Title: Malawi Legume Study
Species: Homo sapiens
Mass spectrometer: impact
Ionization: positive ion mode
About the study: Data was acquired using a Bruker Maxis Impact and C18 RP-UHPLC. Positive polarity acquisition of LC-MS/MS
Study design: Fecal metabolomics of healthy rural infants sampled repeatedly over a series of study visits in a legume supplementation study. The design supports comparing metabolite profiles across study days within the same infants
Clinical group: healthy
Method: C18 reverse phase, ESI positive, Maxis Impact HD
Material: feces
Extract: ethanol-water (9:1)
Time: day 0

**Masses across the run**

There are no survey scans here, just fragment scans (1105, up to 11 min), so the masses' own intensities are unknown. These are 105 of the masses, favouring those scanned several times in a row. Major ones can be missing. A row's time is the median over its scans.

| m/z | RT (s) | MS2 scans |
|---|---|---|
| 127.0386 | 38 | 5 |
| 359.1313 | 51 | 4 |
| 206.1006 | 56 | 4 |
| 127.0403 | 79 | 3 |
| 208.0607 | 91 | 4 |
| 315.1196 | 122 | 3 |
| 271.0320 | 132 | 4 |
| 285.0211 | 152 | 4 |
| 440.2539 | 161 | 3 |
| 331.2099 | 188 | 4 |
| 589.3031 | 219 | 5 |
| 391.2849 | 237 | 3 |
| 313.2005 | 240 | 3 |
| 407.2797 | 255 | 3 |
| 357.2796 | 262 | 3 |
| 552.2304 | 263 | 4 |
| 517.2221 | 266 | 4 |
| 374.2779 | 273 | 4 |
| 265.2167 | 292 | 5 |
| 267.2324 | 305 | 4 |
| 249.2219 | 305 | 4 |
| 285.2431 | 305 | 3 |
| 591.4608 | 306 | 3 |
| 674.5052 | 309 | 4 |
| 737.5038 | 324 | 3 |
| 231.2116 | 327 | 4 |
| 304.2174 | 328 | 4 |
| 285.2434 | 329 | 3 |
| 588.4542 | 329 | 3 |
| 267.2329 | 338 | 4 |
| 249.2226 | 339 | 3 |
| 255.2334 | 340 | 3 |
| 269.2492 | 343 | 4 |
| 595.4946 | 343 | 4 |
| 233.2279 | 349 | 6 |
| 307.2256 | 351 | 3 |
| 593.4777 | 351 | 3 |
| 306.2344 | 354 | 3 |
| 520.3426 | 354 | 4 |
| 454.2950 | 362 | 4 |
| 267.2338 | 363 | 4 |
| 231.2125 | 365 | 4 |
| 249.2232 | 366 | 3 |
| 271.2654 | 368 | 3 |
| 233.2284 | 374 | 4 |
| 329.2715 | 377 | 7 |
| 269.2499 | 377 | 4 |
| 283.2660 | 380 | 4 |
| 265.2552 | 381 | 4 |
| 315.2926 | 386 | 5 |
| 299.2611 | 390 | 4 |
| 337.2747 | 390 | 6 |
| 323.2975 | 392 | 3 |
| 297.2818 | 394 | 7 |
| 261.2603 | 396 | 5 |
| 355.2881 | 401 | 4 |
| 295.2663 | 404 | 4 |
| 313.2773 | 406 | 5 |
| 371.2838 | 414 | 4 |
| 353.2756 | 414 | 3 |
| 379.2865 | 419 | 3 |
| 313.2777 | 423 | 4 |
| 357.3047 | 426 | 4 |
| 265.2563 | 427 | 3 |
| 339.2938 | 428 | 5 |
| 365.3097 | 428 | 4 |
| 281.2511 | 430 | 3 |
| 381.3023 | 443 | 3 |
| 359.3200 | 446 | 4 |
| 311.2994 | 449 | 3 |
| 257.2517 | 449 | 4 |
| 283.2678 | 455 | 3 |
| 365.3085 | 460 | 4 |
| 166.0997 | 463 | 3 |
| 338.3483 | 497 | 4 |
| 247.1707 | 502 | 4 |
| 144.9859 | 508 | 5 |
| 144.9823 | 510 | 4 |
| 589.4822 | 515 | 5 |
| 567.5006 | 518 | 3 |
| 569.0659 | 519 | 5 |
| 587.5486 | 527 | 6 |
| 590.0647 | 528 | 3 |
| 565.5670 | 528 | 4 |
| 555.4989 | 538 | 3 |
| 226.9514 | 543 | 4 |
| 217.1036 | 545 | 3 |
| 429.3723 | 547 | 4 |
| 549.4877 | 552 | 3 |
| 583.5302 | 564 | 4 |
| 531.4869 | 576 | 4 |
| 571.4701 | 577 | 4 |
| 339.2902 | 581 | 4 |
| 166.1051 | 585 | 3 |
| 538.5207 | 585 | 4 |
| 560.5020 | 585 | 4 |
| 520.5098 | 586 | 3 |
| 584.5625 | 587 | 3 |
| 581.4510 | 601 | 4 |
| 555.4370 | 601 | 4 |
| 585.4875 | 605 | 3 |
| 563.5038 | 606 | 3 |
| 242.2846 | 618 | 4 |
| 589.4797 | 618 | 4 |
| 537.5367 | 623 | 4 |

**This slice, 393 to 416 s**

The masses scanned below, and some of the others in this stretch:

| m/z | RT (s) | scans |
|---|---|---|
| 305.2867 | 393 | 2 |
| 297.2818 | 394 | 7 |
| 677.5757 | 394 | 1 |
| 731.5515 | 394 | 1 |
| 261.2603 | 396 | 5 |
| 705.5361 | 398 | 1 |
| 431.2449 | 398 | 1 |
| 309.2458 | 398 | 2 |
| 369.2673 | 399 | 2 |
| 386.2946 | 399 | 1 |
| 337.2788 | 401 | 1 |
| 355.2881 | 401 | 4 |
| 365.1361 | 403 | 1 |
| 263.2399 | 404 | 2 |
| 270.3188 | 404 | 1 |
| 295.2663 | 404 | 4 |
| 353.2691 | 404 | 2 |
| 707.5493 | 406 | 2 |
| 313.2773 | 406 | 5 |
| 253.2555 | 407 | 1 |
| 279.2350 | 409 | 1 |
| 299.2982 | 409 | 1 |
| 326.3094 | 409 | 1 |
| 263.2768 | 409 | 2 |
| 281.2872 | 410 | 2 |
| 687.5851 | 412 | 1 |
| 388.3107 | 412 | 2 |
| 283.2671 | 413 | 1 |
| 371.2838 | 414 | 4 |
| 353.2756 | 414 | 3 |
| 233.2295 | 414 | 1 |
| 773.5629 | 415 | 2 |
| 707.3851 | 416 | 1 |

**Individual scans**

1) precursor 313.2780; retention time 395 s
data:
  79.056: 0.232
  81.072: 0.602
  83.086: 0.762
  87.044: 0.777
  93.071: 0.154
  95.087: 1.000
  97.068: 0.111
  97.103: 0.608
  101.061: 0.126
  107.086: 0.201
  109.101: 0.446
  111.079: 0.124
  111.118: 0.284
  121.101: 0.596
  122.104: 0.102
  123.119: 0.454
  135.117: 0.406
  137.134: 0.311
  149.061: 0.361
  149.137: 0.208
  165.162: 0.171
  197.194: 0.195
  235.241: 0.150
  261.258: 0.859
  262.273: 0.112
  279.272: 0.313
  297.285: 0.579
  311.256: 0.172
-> Composition C19H37O3+; not identified further. A better scan would help confirm this. Estimated probability 0.94.

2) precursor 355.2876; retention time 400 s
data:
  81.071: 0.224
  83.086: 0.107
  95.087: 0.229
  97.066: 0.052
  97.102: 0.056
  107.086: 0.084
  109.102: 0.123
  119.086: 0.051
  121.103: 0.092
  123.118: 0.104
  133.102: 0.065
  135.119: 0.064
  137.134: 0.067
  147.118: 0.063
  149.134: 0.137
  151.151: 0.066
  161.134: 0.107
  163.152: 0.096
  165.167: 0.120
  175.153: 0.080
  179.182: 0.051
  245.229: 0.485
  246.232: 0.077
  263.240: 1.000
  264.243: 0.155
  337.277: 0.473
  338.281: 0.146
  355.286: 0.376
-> Precursor loses H2O to 337.277. Assigned product ions: 263.240 C18H31O+, 245.229 C18H29+. Probably MG 18:2, C21H38O4, as [M+H]+. Estimated probability 0.75.

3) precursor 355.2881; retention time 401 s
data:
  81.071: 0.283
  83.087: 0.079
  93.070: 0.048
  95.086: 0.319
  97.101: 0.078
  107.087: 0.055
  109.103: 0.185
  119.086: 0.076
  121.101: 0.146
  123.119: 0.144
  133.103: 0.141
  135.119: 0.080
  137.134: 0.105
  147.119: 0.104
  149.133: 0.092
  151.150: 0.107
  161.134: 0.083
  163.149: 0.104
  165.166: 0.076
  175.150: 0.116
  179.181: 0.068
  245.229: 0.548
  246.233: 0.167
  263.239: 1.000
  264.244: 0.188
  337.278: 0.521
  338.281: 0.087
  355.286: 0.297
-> Precursor loses H2O to 337.278. Peaks explained: 337.278 C21H37O3+, 263.239 C18H31O+, 245.229 C18H29+. Probably MG 18:2, C21H38O4, as [M+H]+. Estimated probability 0.76.

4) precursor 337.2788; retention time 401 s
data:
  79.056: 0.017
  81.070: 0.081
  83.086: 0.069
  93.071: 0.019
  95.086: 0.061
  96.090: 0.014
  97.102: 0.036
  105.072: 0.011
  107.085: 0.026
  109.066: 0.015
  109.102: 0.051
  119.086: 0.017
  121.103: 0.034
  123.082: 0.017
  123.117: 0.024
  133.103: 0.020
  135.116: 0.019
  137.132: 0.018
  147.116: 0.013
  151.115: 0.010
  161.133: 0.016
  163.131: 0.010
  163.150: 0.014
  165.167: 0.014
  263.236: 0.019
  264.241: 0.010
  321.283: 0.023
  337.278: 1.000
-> Appears at about the same time as scan 2, and together they fit one molecule, C21H38O4, as [M+H]+ there and [M+H-H2O]+ here. A weak lead: MG 18:2, C21H38O4, [M+H-H2O]+. Estimated probability 0.57.

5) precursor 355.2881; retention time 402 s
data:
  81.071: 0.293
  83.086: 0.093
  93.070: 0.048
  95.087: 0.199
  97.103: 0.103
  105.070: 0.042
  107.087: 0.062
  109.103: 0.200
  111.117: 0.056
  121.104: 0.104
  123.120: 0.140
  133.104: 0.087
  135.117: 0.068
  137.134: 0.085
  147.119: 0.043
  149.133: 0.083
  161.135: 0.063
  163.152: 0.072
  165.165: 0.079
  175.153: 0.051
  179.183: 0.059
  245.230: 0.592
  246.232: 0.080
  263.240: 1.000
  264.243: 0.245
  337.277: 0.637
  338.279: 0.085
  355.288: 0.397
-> Precursor loses H2O to 337.277. Probably MG 18:2, C21H38O4, as [M+H]+. Estimated probability 0.76.

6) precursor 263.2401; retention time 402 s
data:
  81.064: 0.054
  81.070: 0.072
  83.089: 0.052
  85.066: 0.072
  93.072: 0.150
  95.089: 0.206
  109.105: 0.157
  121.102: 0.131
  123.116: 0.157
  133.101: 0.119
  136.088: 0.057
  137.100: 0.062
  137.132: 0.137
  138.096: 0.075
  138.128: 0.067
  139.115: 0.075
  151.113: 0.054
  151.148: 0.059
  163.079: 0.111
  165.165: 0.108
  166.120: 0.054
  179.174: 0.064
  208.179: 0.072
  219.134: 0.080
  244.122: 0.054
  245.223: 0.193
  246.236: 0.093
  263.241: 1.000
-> Tentative composition C18H31O+. A better scan would help confirm this.

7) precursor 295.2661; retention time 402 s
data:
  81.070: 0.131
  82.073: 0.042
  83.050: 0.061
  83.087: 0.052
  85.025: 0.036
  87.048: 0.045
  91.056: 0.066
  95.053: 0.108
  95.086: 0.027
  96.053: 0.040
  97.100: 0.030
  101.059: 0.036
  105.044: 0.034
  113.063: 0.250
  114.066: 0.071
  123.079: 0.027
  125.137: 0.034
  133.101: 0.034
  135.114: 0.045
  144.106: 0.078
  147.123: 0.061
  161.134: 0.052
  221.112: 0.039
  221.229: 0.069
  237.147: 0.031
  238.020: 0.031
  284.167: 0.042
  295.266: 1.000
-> Composition C19H35O2+; not identified further. A better scan would help confirm this.

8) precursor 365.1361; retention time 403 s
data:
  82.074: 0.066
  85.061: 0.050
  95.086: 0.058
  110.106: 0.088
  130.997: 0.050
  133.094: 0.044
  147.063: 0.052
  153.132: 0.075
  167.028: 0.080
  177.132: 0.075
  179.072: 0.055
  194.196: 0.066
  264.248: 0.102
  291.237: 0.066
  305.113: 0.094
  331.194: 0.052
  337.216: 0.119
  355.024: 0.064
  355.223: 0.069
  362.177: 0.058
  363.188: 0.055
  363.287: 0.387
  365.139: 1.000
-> Precursor loses C2H4O2 to 305.113. Tentative composition C20H22NaO5+. This ion alone may not settle the call.

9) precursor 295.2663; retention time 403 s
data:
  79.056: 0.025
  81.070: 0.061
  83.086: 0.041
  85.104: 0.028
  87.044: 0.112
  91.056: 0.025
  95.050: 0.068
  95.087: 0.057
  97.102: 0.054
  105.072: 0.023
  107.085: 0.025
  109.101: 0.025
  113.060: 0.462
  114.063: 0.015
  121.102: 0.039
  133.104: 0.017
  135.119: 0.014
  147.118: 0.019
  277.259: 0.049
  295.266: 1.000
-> Fragments: 113.060 C6H9O2+, 95.050 C6H7O+, 87.044 C4H7O2+, 81.070 C6H9+. Likely formula C19H34O2 ([M+H]+, ion C19H35O2+). Estimated probability 0.71.

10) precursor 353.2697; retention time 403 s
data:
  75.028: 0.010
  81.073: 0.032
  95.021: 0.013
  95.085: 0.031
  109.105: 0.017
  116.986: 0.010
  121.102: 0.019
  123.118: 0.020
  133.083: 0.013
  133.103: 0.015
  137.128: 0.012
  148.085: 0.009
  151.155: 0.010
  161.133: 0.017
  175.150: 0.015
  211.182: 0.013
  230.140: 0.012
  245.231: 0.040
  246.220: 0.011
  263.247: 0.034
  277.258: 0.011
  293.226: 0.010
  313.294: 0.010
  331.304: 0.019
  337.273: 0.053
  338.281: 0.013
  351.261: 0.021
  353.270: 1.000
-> Tentative composition C21H37O4+. A better scan would help confirm this.

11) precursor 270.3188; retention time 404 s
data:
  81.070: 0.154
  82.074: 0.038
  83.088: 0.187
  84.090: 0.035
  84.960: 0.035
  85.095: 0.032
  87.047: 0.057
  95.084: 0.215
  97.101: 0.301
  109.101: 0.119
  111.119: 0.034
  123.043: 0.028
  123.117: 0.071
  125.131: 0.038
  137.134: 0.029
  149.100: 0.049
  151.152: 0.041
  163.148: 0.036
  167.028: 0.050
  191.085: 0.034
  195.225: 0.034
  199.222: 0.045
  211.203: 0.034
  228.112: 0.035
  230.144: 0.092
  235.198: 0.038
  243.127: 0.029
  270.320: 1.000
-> Tentative composition C18H40N+. A better scan would help confirm this.

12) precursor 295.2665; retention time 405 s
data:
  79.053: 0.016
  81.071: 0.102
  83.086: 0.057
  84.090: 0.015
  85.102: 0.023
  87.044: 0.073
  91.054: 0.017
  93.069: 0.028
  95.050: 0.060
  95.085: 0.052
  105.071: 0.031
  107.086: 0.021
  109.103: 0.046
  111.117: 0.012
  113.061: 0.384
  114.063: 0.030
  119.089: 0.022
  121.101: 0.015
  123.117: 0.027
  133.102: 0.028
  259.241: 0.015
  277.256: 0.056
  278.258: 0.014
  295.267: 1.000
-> Precursor loses H2O to 277.256. Fragments: 113.061 C6H9O2+, 95.050 C6H7O+, 87.044 C4H7O2+, 81.071 C6H9+. Likely formula C19H34O2 ([M+H]+, ion C19H35O2+). Estimated probability 0.71.

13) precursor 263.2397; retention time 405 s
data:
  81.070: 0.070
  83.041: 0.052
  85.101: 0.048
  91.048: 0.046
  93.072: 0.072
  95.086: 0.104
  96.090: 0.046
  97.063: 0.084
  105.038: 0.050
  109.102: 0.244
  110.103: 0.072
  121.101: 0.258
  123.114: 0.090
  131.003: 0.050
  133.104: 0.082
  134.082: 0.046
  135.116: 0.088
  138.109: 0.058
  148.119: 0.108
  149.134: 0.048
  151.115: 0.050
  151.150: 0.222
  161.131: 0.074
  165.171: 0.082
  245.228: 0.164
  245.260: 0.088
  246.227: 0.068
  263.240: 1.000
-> Precursor loses H2O to 245.228. Tentative composition C18H31O+. Possibly formed in the source. Estimated probability 0.66.

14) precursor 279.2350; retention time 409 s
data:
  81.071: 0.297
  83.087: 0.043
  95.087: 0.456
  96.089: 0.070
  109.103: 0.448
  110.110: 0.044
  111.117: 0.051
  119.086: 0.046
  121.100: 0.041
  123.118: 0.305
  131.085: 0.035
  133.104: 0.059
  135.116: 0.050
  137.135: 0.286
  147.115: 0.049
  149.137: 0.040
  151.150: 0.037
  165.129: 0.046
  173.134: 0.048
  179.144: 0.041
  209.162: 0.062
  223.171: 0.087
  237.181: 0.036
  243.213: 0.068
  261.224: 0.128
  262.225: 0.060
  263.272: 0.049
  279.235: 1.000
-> Precursor loses H2O to 261.224, 2 H2O to 243.213, C4H8 to 223.171. Fragments: 123.118 C9H15+, 109.103 C8H13+, 95.087 C7H11+. Probably FA 18:3, C18H30O2, as [M+H]+. Estimated probability 0.79.

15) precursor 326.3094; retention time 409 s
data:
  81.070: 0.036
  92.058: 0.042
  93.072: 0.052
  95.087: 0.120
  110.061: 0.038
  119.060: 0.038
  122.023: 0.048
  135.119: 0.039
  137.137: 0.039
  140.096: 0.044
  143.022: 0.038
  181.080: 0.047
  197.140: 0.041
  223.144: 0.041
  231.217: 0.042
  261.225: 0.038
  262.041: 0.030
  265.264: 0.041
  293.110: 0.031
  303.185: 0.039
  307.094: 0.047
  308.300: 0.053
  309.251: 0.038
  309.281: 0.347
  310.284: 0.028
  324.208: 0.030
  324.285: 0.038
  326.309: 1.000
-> Precursor loses NH3 to 309.281, H2O to 308.300. Tentative composition C20H40NO2+. Estimated probability 0.65.

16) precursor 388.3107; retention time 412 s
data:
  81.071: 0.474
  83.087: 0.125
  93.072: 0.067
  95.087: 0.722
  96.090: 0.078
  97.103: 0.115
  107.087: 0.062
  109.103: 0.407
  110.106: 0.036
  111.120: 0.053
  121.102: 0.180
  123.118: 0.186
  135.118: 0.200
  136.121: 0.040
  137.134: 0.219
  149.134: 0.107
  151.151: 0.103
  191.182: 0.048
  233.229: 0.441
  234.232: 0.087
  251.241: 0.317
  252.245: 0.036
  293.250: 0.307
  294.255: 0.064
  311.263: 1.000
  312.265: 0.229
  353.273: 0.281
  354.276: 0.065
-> Precursor loses H2O + NH3 to 353.273. Tentatively 1,4r-diacetoxy-2r-hydroxy-n-heptadeca-16-ene, C=CCCCCCCCCCCCC(CC(O)COC(C)=O)OC(C)=O or a related isomer (C21H38O5, [M+NH4]+). Estimated probability 0.51.
Possible structures for C21H38O5 [M+NH4]+ (probability): 1,4r-diacetoxy-2r-hydroxy-n-heptadeca-16-ene, C=CCCCCCCCCCCCC(CC(O)COC(C)=O)OC(C)=O, p=0.30; [(2R,4R)-2-acetyloxy-1-hydroxyheptadec-16-en-4-yl] acetate, C=CCCCCCCCCCCCC(CC(CO)OC(C)=O)OC(C)=O, p=0.12; (9-acetyloxy-17-oxoheptadecan-8-yl) acetate, CCCCCCCC(OC(C)=O)C(CCCCCCCC=O)OC(C)=O, p=0.06; 1,2r-diacetoxy-4r-hydroxy-n-heptadeca-16-ene, C=CCCCCCCCCCCCC(O)CC(COC(C)=O)OC(C)=O, p=0.05; none of these, p=0.47

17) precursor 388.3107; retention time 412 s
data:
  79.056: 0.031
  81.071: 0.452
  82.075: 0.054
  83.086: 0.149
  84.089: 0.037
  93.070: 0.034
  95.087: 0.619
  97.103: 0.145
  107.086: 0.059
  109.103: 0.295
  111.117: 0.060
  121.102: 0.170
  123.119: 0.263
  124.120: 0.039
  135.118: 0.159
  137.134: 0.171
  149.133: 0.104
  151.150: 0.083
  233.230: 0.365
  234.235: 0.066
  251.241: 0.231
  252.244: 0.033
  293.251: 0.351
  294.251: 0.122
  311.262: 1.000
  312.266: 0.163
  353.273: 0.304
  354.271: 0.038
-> Precursor loses H2O + NH3 to 353.273. Tentatively 1,4r-diacetoxy-2r-hydroxy-n-heptadeca-16-ene, C=CCCCCCCCCCCCC(CC(O)COC(C)=O)OC(C)=O or a related isomer (C21H38O5, [M+NH4]+). Estimated probability 0.51. Class: Fatty Acyls.
Possible structures for C21H38O5 [M+NH4]+ (probability): 1,4r-diacetoxy-2r-hydroxy-n-heptadeca-16-ene, C=CCCCCCCCCCCCC(CC(O)COC(C)=O)OC(C)=O, p=0.30; [(2R,4R)-2-acetyloxy-1-hydroxyheptadec-16-en-4-yl] acetate, C=CCCCCCCCCCCCC(CC(CO)OC(C)=O)OC(C)=O, p=0.12; (9-acetyloxy-17-oxoheptadecan-8-yl) acetate, CCCCCCCC(OC(C)=O)C(CCCCCCCC=O)OC(C)=O, p=0.06; 1,2r-diacetoxy-4r-hydroxy-n-heptadeca-16-ene, C=CCCCCCCCCCCCC(O)CC(COC(C)=O)OC(C)=O, p=0.05; none of these, p=0.47

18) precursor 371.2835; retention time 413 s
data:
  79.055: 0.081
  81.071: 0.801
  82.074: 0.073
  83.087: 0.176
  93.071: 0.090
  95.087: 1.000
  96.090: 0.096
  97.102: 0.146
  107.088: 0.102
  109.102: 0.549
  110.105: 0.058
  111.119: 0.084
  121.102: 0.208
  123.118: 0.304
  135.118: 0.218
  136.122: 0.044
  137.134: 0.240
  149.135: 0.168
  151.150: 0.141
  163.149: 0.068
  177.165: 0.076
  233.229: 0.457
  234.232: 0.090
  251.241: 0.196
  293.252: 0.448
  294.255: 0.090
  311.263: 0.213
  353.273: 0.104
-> Comes out with scan 16, and the two masses fit one molecule, C21H38O5, as [M+NH4]+ there and [M+H]+ here. The ion is then C21H39O5+.

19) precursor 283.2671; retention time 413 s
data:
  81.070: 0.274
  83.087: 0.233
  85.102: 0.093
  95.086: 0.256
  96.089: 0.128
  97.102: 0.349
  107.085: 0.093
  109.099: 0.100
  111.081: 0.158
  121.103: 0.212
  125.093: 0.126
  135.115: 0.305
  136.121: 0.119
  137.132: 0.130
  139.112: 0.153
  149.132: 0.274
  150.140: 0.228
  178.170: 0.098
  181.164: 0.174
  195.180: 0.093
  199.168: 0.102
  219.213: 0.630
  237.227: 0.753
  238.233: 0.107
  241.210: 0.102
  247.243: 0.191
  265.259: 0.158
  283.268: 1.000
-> Precursor loses C2H6O to 237.227. Tentative composition C18H35O2+. A better scan would help confirm this. Estimated probability 0.68.

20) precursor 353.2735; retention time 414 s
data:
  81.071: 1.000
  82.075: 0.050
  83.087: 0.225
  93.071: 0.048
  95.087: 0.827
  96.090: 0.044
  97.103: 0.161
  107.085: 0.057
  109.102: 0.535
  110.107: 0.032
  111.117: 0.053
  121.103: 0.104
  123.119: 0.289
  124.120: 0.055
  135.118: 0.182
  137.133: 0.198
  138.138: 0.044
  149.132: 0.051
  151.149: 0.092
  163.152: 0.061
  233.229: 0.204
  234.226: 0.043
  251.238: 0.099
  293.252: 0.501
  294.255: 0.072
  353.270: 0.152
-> Comes out with scan 16, and the two masses fit one molecule, C21H38O5, as [M+NH4]+ there and [M+H-H2O]+ here. So this ion is probably C21H37O4+.

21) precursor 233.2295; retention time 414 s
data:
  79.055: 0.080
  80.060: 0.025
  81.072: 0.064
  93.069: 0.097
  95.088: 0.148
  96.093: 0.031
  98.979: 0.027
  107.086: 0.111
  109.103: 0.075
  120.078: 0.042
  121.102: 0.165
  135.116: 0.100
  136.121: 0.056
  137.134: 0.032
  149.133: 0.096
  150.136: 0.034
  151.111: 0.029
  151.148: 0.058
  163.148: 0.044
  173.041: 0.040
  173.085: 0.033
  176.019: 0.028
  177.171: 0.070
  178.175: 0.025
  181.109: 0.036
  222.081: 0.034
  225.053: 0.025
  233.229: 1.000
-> Tentative composition C17H29+. Possibly formed in the source. Estimated probability 0.69.

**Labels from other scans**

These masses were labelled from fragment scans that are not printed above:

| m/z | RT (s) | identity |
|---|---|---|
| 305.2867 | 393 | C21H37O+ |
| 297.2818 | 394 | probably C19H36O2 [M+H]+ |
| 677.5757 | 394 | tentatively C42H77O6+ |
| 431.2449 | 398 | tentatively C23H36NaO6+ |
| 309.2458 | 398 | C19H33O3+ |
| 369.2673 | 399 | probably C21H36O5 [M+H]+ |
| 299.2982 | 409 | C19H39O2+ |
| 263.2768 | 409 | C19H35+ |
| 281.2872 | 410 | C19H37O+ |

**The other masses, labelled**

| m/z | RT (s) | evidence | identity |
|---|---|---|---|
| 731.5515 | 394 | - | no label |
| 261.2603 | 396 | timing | probably [M+H-2H2O]+ of the molecule that gives 297.2818 (C19H36O2) |
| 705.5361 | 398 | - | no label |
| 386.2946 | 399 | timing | probably [M+NH4]+ of the molecule that gives 369.2673 (C21H36O5) |
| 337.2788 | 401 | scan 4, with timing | probably [M+H-H2O]+ of the molecule that gives 355.2881 (likely MG 18:2) |
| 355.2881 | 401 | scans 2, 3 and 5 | likely MG 18:2, C21H38O4 [M+H]+ |
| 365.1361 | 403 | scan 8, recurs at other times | tentatively C20H22NaO5+ (perhaps background, or a peak's tail) |
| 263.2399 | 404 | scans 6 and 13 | tentatively C18H31O+ |
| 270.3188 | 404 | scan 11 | tentatively C18H40N+ |
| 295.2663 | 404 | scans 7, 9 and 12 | probably C19H34O2 [M+H]+ |
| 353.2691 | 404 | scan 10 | tentatively C21H37O4+ |
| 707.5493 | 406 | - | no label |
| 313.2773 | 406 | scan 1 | probably C19H37O3+ |
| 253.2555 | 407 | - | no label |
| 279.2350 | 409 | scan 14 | likely FA 18:3, C18H30O2 [M+H]+ |
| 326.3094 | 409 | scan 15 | tentatively C20H40NO2+ |
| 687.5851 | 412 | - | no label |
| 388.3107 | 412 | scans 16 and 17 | tentatively 1,4r-diacetoxy-2r-hydroxy-n-heptadeca-16-ene or an isomer, C21H38O5 [M+NH4]+ |
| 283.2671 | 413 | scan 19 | tentatively C18H35O2+ |
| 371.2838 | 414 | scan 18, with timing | probably [M+H]+ of the molecule that gives 388.3107 (tentatively 1,4r-diacetoxy-2r-hydroxy-n-heptadeca-16-ene or an isomer) |
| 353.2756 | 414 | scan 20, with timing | probably [M+H-H2O]+ of the molecule that gives 388.3107 (tentatively 1,4r-diacetoxy-2r-hydroxy-n-heptadeca-16-ene or an isomer) |
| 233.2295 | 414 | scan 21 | tentatively C17H29+ |
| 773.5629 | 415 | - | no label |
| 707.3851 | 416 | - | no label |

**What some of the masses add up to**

- At 394 s, 2 masses probably come from one molecule, C19H36O2: 297.2818 [M+H]+ and 261.2603 [M+H-2H2O]+.
- At 399 s, 2 masses probably come from one molecule, C21H36O5: 369.2673 [M+H]+ and 386.2946 [M+NH4]+.
- At 401 s, 2 masses probably come from one molecule, likely MG 18:2 (C21H38O4): 355.2881 [M+H]+ and 337.2788 [M+H-H2O]+.
- At 412 s, 3 masses probably come from one molecule, tentatively 1,4r-diacetoxy-2r-hydroxy-n-heptadeca-16-ene or an isomer (C21H38O5): 388.3107 [M+NH4]+, 371.2838 [M+H]+ and 353.2756 [M+H-H2O]+.